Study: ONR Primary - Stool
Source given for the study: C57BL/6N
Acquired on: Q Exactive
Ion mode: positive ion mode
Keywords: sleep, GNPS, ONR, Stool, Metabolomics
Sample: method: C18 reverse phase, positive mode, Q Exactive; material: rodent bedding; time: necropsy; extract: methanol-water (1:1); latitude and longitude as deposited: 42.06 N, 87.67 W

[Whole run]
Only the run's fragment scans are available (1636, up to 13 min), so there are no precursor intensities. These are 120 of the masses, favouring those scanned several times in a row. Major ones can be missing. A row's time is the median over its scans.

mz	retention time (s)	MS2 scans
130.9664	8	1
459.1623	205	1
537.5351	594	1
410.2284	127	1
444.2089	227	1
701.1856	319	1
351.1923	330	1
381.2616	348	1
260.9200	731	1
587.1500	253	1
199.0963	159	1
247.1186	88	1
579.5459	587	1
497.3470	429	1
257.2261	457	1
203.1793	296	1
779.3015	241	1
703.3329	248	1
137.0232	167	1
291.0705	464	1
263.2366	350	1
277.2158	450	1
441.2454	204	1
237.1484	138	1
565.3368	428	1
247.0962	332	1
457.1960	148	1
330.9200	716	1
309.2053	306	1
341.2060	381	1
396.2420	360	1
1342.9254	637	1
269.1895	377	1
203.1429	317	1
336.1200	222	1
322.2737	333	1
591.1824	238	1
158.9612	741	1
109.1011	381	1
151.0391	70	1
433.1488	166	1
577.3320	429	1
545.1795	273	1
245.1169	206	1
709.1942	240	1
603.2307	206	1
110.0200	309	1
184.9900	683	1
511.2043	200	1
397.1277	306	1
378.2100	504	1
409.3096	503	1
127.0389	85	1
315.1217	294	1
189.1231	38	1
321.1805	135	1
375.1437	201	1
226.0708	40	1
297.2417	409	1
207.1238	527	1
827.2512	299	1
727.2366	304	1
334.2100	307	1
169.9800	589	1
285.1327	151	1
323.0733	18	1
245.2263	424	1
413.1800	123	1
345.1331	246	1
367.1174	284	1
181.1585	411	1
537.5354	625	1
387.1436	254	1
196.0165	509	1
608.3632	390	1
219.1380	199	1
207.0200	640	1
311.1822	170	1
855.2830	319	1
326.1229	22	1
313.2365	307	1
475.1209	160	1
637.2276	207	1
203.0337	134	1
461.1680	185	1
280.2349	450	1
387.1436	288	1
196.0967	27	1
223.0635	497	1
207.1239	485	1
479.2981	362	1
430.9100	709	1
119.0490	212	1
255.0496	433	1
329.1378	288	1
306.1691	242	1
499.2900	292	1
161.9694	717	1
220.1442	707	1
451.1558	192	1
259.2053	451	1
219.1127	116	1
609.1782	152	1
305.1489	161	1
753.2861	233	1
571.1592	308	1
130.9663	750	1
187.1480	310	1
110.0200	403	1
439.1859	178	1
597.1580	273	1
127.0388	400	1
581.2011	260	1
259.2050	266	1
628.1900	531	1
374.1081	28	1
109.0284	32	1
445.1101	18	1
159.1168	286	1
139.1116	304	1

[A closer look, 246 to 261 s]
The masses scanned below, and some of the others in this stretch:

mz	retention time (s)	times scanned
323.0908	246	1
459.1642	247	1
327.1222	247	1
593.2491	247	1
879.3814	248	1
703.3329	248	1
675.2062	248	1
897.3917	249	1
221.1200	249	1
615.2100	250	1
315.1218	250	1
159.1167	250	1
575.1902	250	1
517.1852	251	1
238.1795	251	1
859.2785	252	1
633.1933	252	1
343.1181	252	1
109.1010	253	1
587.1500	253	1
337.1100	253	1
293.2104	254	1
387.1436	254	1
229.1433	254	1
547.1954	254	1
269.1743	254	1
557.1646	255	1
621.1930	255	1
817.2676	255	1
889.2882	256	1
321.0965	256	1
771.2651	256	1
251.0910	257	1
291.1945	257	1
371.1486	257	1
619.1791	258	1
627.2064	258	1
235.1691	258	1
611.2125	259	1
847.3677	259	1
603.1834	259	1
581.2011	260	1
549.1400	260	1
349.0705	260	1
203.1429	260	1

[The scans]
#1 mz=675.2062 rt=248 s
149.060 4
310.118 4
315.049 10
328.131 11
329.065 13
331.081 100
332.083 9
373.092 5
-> Best ion formula, uncertain: C36H35O13+.

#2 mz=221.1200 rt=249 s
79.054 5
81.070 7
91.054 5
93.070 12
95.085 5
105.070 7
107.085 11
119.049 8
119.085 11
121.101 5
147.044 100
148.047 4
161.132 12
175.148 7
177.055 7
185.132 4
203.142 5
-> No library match. No formula scored well.

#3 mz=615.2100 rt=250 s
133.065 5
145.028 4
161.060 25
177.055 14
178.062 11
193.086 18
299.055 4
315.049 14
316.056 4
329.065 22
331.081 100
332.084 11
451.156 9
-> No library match. Tentative formulas, best first: C28H39O13S+ 0.14.

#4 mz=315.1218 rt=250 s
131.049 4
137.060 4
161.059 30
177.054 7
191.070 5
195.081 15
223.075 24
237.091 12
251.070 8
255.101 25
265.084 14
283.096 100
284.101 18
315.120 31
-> Composition C18H19O5+; not identified further. This scan alone may not settle the call.

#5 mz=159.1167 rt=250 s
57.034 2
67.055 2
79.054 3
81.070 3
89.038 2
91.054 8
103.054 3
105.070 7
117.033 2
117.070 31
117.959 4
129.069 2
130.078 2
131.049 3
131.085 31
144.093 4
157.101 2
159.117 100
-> Composition C12H15+; not identified further.

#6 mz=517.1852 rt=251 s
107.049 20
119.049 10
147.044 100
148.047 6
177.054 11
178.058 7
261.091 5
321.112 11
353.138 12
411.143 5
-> Best ion formula, uncertain: C30H29O8+. This scan alone may not settle the call.

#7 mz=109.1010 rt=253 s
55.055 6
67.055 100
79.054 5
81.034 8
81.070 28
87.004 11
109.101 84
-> Fragment formulas: 81.070 C6H9+, 67.055 C5H7+, 55.055 C4H7+. Composition C8H13+; not identified further.

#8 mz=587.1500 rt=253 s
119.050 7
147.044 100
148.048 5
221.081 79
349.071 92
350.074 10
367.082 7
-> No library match. Tentative formulas, best first: C27H27N2O13+ 0.22.

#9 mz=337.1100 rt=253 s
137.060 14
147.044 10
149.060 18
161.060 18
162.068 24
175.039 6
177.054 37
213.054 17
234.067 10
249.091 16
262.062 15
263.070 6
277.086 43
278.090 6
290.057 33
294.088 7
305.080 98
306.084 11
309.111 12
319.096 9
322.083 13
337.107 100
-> Likely calcium adduct ion: CaC17H19N3O2+.

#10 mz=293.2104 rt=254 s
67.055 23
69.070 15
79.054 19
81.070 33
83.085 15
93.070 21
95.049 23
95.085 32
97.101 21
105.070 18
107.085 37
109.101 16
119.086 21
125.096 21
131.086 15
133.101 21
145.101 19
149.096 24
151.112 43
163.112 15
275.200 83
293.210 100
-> Composition C18H29O3+; not identified further.

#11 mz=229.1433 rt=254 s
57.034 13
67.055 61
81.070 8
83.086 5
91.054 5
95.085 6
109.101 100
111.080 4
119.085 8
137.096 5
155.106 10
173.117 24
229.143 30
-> Likely formula C12H20O4 ([M+H]+, ion C12H21O4+).

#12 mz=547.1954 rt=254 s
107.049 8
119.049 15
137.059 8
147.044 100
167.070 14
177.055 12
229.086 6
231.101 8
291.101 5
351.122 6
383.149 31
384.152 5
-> Likely formula C31H30O9 ([M+H]+, ion C31H31O9+).

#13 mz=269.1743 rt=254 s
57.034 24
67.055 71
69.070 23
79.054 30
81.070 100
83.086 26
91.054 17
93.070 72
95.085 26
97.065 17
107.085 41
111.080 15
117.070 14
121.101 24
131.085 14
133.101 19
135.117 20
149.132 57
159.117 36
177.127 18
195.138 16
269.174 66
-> Composition C15H25O4+; not identified further.

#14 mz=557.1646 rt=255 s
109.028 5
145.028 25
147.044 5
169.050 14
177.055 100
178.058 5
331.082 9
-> Fragment formulas: 331.082 C17H15O7+, 177.055 C10H9O3+, 169.050 C8H9O4+, 145.028 C9H5O2+. Composition C28H29O12+; not identified further.

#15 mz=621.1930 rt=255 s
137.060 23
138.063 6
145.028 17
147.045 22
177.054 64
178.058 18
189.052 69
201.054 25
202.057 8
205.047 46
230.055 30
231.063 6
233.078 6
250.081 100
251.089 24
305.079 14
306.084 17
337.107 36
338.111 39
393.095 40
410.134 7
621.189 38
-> Likely formula C31H34O12 ([M+Na]+, ion C31H34NaO12+). This scan alone may not settle the call.
Candidates for C31H34O12 [M+Na]+, with the chance of each:
  COc1cc(C(O)C(CO)Oc2c(OC)cc(C3Oc4c(O)cc(C=CC=O)cc4C3CO)cc2OC)cc(OC)c1O (in silico), p=10%
  other, p=90%

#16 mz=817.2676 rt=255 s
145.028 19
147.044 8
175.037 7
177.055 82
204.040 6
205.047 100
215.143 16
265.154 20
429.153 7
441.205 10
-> Best ion formula, uncertain: C41H46NaO16+.

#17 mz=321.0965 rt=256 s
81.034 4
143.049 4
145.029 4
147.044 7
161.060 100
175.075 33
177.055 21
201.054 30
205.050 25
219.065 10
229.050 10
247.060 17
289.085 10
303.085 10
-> Composition C16H17O7+; not identified further.

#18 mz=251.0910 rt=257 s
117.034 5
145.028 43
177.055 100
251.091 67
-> Peaks explained: 177.055 C10H9O3+, 145.028 C9H5O2+, 117.034 C8H5O+. Composition C13H15O5+; not identified further. Class: Cinnamic acids and derivatives.

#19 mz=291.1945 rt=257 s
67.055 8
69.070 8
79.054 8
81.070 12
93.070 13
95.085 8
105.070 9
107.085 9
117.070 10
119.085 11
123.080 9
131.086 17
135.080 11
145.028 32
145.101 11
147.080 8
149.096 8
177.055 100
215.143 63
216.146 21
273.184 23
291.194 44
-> Composition C18H27O3+; not identified further.

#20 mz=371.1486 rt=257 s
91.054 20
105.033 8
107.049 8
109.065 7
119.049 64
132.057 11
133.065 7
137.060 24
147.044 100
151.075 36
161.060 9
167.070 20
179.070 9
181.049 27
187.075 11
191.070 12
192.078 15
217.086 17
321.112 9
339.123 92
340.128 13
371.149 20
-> Best ion formula, uncertain: C21H23O6+. The call may need more than this one scan.

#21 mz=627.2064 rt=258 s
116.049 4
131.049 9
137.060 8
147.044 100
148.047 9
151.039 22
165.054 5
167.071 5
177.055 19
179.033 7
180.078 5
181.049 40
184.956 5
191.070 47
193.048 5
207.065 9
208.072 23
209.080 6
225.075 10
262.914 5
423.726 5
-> Likely formula C32H34O13 ([M+H]+, ion C32H35O13+).

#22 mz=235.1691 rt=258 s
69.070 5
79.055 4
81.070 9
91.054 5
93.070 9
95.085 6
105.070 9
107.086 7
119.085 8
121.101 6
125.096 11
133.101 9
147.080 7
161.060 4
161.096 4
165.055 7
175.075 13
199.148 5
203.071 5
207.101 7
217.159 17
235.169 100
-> Assigned product ions: 217.159 C15H21O+, 133.101 C10H13+, 125.096 C8H13O+, 105.070 C8H9+, 93.070 C7H9+, 81.070 C6H9+. Composition C15H23O2+; not identified further.
Candidates for C15H22O2 [M+H]+, with the chance of each:
  Polygodial, CC1(C)CCCC2(C)C(C=O)C(C=O)=CCC12, p=19%
  CC(C)C1CCC(=O)C2(C)CCC(C=O)=CC12, p=3%
  other, p=78%

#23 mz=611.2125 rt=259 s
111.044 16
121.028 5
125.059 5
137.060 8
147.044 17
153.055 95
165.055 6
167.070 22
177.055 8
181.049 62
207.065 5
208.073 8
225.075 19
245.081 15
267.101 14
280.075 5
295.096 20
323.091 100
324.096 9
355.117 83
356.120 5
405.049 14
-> Assigned product ions: 355.117 C20H19O6+, 323.091 C19H15O5+, 295.096 C18H15O4+, 181.049 C9H9O4+, 167.070 C9H11O3+, 153.055 C8H9O3+. Likely formula C32H34O12 ([M+H]+, ion C32H35O12+).
Candidates for C32H34O12 [M+H]+, with the chance of each:
  COc1cc(C(=O)C(CO)Oc2c(OC)cc(C3Oc4c(OC)cc(C=CC=O)cc4C3CO)cc2OC)cc(OC)c1O (in silico), p=12%
  other, p=88%

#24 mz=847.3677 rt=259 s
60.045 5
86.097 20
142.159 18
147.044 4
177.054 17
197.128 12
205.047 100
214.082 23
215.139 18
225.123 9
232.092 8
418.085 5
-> Tentatively Gramillin A, CCCCCCCCC1NC(=O)C(CC(O)C(N)=O)NC(=O)C(CO)NC(=O)C(CC(C)C)NC(=O)C(N)CCC(=O)OC(=O)C2CSSCC(NC1=O)C(=O)N2 or a related isomer (C35H58N8O12S2, [M+H]+).

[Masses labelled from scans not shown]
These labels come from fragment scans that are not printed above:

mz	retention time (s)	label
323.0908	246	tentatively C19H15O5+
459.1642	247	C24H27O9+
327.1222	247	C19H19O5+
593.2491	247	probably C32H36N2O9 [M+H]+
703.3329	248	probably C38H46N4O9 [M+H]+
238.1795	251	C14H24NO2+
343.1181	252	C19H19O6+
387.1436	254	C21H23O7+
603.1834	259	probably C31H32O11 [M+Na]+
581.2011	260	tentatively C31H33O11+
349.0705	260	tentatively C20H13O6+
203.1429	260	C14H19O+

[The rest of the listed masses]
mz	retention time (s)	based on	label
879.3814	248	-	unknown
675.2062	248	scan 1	tentatively C36H35O13+
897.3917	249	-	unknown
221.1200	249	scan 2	unknown
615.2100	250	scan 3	unknown
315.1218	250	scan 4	probably C18H19O5+
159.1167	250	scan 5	C12H15+
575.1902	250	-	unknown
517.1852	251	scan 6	tentatively C30H29O8+
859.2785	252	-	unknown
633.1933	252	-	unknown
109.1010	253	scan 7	C8H13+
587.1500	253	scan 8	unknown
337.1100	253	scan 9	probably a calcium adduct ion
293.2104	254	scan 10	C18H29O3+
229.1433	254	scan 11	probably C12H20O4 [M+H]+
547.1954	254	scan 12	probably C31H30O9 [M+H]+
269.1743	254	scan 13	C15H25O4+
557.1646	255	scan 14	C28H29O12+
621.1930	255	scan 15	probably C31H34O12 [M+Na]+
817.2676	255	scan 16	tentatively C41H46NaO16+
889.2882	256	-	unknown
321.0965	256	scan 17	C16H17O7+
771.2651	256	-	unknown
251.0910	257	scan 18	C13H15O5+
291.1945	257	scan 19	C18H27O3+
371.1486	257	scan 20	tentatively C21H23O6+
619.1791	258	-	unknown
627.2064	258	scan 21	probably C32H34O13 [M+H]+
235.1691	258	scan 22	C15H23O2+
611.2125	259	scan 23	probably C32H34O12 [M+H]+
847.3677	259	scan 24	tentatively Gramillin A or an isomer, C35H58N8O12S2 [M+H]+
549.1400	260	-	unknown